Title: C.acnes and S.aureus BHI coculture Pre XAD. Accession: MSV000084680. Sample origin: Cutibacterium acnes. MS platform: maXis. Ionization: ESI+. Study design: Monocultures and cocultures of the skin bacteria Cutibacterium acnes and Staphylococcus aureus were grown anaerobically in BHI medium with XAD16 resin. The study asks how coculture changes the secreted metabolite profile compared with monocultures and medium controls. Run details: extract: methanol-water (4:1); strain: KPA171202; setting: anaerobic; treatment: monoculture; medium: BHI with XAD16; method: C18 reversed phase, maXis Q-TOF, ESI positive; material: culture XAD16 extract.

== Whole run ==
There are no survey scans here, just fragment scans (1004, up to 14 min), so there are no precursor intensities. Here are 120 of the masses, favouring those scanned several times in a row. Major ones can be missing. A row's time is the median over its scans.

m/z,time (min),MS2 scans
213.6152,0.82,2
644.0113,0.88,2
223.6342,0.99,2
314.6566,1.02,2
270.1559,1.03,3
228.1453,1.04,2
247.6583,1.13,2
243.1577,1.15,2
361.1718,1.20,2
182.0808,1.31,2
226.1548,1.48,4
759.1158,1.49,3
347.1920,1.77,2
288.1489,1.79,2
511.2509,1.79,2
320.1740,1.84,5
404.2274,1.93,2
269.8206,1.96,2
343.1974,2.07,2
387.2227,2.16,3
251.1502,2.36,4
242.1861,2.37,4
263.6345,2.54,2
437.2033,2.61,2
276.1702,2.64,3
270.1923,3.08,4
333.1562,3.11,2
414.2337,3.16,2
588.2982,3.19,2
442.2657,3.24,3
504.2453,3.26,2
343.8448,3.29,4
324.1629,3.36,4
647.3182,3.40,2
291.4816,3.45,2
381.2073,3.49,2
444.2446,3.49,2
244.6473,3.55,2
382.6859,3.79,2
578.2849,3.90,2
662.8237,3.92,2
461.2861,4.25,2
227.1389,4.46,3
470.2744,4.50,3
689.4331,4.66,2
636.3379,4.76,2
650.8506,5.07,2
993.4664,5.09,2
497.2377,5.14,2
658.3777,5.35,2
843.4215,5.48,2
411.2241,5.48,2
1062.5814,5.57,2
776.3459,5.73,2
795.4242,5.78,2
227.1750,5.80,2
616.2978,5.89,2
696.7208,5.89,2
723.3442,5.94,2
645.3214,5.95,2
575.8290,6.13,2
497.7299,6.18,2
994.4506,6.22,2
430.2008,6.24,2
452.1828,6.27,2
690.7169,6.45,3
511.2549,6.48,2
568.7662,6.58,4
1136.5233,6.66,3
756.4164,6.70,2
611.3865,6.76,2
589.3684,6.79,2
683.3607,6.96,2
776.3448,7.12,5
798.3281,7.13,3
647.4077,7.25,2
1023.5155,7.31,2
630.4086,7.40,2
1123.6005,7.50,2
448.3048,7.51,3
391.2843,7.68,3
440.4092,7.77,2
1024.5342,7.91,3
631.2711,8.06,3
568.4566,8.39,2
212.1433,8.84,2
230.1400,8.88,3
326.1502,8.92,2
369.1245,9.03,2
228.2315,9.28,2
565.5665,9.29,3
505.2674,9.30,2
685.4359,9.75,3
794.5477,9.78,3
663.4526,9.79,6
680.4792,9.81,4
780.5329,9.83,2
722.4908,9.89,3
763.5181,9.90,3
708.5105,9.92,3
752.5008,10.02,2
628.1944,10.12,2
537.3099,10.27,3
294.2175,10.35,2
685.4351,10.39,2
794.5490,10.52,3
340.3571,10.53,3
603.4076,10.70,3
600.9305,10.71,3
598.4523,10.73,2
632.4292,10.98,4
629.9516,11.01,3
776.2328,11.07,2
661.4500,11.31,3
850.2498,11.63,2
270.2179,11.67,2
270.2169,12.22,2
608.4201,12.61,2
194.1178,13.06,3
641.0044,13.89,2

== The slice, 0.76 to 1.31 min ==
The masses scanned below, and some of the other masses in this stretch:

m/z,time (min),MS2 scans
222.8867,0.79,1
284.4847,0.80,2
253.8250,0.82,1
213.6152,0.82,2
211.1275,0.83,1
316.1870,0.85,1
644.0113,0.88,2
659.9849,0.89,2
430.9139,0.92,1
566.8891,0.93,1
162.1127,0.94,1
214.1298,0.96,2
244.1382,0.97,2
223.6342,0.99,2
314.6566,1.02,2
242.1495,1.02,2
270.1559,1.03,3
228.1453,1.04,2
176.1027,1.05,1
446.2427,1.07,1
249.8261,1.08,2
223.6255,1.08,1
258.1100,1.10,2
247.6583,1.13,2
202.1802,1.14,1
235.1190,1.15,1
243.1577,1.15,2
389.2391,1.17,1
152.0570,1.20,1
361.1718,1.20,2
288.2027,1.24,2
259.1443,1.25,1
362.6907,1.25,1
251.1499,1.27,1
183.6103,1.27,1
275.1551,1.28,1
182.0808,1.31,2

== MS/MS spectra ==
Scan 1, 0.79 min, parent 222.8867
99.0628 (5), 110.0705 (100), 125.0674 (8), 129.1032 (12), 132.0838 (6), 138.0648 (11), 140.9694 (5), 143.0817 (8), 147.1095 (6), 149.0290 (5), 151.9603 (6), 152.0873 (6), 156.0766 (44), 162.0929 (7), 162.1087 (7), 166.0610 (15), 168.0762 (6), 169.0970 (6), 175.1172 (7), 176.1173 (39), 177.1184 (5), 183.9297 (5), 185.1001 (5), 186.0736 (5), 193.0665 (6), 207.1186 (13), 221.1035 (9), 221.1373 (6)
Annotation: Formula: undetermined. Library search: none.

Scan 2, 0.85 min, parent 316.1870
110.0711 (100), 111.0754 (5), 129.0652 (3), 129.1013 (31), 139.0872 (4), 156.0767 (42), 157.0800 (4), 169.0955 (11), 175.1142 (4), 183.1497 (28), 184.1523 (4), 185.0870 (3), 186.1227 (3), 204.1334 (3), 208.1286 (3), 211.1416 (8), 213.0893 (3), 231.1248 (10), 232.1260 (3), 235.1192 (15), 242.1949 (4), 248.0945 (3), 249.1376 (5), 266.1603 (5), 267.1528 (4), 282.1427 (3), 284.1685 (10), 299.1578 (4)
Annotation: Fragments with one fitting formula: 156.0767 C6H10N3O2+, 110.0711 C5H8N3+. Formula: undetermined. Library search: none.

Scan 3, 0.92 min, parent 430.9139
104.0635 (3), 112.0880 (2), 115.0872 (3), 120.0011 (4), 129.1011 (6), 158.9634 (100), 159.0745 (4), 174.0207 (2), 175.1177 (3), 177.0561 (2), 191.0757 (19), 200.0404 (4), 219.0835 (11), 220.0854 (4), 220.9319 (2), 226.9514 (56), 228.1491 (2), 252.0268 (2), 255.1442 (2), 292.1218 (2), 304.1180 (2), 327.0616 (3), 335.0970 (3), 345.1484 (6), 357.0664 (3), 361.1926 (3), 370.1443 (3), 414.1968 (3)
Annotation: Likely salt cluster ion.

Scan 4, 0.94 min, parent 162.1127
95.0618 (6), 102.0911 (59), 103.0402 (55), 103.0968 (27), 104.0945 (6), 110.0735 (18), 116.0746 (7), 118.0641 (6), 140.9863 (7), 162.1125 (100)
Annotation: The ion is C7H16NO3+. A better scan would help confirm this.

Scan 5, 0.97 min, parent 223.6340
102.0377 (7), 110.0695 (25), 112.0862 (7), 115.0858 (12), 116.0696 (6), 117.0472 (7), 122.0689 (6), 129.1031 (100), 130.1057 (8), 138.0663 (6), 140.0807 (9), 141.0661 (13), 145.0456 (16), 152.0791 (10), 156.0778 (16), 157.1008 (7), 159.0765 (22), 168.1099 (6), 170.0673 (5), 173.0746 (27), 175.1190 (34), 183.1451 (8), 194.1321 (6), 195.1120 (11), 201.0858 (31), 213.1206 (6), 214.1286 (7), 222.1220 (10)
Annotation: Formula: undetermined. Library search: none.

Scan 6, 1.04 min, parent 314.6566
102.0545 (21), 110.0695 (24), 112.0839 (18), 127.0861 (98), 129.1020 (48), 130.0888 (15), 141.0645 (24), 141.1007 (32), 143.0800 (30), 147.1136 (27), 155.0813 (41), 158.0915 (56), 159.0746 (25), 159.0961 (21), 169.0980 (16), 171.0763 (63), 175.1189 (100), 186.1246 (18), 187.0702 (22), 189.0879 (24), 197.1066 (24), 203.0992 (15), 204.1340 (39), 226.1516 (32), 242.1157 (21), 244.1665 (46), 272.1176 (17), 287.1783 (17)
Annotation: Fragments with one fitting formula: 102.0545 C4H8NO2+. Formula: undetermined. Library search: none.

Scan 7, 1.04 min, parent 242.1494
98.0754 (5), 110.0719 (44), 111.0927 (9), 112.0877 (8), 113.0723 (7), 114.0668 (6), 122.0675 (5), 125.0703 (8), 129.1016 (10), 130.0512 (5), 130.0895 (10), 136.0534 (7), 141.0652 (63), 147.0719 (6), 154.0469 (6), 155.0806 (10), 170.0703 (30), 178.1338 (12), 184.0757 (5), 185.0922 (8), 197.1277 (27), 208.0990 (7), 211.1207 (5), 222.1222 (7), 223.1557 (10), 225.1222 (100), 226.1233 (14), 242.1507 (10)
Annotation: Tentative composition C11H20N3O3+.
Chance of each structure for C11H19N3O3 [M+H]+: NCCCCC1NC(=O)C2CC(O)CN2C1=O (in silico): 11% | CC(C)CC1NC(=O)C(CCC(N)=O)NC1=O: 8% | not listed: 81%
Fragment ions: 110.0719 C5H8N3+ | 112.0877 C5H10N3+ | 114.0668 C4H8N3O+ | 125.0703 C6H9N2O+ | 129.1016 C6H13N2O+ | 141.0652 C6H9N2O2+ | 155.0806 C7H11N2O2+ (C4H9NO lost) | 178.1338 C10H16N3+ (CH2O2 + H2O lost) | 185.0922 C8H13N2O3+ (C3H7N lost) | 197.1277 C10H17N2O2+ (CH3NO lost) | 225.1222 C11H17N2O3+ (NH3 lost) | 242.1507 precursor

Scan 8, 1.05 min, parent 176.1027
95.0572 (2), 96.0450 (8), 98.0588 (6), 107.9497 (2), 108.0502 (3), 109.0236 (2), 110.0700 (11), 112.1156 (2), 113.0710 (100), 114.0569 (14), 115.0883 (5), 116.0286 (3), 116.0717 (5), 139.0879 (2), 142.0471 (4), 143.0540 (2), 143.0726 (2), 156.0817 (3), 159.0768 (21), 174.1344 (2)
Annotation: Mass differences fit NH3 to 159.0768. Candidate ion formulas, none certain: C6H14N3O3+, score 0.89. Top candidate: [M+H]+ of C6H13N3O3. Assuming C6H14N3O3+: peaks explained: 159.0768 C6H11N2O3+, 113.0710 C5H9N2O+, 96.0450 C5H6NO+. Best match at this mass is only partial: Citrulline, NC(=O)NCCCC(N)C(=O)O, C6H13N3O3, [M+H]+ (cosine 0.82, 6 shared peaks).

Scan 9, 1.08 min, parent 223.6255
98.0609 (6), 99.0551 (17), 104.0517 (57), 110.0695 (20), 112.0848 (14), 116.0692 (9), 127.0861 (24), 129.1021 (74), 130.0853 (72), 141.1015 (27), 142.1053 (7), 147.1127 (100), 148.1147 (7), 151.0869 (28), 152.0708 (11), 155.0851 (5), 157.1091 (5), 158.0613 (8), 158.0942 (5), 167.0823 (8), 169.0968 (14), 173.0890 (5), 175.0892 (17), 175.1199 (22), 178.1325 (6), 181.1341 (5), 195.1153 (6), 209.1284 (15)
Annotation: Formula: undetermined. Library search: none.

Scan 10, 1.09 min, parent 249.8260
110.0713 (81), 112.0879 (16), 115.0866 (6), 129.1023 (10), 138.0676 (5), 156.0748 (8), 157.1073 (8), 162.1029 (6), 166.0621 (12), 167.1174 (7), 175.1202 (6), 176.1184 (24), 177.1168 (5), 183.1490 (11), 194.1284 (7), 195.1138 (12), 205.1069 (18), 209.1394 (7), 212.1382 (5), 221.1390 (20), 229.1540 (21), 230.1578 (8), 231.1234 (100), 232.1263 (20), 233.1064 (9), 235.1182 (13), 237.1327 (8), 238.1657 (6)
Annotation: Formula: undetermined. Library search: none.

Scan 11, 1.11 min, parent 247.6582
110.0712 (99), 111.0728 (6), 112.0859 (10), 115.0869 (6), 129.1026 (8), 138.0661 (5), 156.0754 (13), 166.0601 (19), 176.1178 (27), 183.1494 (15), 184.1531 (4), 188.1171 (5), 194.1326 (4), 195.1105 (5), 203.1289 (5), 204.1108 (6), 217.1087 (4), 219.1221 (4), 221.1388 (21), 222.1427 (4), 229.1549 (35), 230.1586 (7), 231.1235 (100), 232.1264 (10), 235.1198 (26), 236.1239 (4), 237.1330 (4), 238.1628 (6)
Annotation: Formula: undetermined. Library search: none.

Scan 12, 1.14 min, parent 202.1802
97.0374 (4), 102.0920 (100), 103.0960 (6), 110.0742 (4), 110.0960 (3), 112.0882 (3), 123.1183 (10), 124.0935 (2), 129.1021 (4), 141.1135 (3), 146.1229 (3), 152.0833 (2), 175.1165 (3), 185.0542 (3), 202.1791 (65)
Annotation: Tentatively 4-Hydroxy-1-(2-hydroxyethyl)-2,2,6,6-tetramethylpiperidine, CC1(C)CC(O)CC(C)(C)N1CCO or a related isomer (C11H23NO2, [M+H]+). A better scan would help confirm this.
Chance of each structure for C11H23NO2 [M+H]+: 4-Hydroxy-1-(2-hydroxyethyl)-2,2,6,6-tetramethylpiperidine, CC1(C)CC(O)CC(C)(C)N1CCO: 46% | not listed: 54%
Fragment ions: 102.0920 C5H12NO+ | 202.1791 precursor

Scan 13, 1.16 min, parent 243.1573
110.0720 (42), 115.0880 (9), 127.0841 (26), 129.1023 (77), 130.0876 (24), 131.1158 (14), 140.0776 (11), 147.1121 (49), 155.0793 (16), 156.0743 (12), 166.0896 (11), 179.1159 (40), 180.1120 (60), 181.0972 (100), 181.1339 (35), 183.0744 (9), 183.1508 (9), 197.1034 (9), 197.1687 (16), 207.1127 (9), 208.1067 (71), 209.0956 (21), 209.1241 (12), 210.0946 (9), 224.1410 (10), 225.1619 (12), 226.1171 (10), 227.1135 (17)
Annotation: Formula: undetermined. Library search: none.

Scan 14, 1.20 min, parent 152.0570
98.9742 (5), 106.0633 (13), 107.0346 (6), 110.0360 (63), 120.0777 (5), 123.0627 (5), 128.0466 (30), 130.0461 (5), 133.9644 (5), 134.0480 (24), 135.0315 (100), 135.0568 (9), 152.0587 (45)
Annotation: The ion is C5H6N5O+. May be an in-source fragment.

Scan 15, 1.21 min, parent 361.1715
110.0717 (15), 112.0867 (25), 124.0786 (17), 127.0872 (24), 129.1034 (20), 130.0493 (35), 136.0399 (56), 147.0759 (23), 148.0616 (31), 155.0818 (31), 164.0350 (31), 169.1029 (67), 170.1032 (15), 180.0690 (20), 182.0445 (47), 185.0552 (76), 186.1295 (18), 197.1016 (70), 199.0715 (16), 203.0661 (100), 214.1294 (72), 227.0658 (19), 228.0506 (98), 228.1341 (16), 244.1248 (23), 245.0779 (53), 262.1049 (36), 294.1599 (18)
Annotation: Tentatively Val-Asn-Glu, CC(C)C(N)C(=O)NC(CC(N)=O)C(=O)NC(CCC(=O)O)C(=O)O or a related isomer (C14H24N4O7, [M+H]+).
Fragment ions: 110.0717 C5H8N3+ | 112.0867 C5H10N3+ | 127.0872 C6H11N2O+ | 130.0493 C5H8NO3+ | 136.0399 C7H6NO2+ | 147.0759 C5H11N2O3+ | 155.0818 C7H11N2O2+ | 164.0350 C8H6NO3+ | 180.0690 C12H8N2+• | 182.0445 C8H8NO4+ | 185.0552 C7H9N2O4+ | 197.1016 C7H17O6+ | 199.0715 C8H11N2O4+ | 203.0661 C7H11N2O5+ | 227.0658 C9H11N2O5+ | 228.0506 C9H10NO6+ | 228.1341 C10H18N3O3+ | 245.0779 C9H13N2O6+

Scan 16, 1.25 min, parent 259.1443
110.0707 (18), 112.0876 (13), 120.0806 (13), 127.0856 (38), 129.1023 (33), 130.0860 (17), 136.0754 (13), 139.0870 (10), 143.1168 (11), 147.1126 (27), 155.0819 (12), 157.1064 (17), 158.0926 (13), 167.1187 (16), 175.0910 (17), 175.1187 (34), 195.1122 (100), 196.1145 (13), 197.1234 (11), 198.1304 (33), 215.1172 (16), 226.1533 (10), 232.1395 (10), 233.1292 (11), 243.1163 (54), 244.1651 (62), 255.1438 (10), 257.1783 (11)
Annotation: Fragments with one fitting formula: 167.1187 C9H15N2O+, 139.0870 C7H11N2O+, 120.0806 C8H10N+, 110.0707 C5H8N3+. Formula: undetermined. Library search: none.

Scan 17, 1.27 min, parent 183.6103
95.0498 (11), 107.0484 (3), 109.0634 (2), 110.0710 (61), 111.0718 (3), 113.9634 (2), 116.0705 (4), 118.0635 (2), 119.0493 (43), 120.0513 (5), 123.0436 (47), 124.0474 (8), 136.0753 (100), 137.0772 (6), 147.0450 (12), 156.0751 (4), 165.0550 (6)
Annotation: Formula: undetermined. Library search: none.

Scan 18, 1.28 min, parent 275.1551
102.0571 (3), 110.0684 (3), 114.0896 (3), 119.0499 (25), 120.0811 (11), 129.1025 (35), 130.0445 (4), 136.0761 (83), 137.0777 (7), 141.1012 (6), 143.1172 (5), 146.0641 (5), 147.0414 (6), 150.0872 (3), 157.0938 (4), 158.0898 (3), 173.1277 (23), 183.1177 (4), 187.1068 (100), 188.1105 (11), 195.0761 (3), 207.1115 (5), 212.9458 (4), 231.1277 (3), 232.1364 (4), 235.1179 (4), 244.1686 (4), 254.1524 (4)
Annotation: Fragments with one fitting formula: 129.1025 C6H13N2O+. Formula: undetermined. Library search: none.

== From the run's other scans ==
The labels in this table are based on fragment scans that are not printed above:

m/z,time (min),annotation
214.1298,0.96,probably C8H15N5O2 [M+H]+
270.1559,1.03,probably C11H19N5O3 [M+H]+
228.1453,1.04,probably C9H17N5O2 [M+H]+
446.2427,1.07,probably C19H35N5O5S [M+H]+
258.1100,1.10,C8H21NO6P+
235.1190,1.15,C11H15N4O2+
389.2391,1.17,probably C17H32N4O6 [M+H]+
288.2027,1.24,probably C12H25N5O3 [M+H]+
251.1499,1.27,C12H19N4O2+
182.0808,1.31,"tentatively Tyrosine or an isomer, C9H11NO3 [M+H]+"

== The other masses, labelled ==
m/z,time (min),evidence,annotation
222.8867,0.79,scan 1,not assigned
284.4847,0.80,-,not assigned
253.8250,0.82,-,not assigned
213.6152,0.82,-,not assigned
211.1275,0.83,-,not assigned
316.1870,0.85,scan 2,not assigned
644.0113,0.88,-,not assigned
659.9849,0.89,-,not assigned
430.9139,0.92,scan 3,probably a salt cluster ion
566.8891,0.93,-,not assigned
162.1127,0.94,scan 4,probably C7H16NO3+
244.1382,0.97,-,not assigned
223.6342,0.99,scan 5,not assigned
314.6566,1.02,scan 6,not assigned
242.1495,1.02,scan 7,tentatively C11H20N3O3+
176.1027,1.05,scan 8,not assigned
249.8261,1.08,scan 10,not assigned
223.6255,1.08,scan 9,not assigned
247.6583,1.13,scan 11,not assigned
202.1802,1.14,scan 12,"tentatively 4-Hydroxy-1-(2-hydroxyethyl)-2,2,6,6-tetramethylpiperidine or an isomer, C11H23NO2 [M+H]+, usually a lab contaminant"
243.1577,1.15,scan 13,not assigned
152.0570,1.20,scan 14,probably C5H6N5O+
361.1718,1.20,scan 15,"tentatively Val-Asn-Glu or an isomer, C14H24N4O7 [M+H]+"
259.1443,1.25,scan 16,not assigned
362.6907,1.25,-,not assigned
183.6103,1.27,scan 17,not assigned
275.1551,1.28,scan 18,not assigned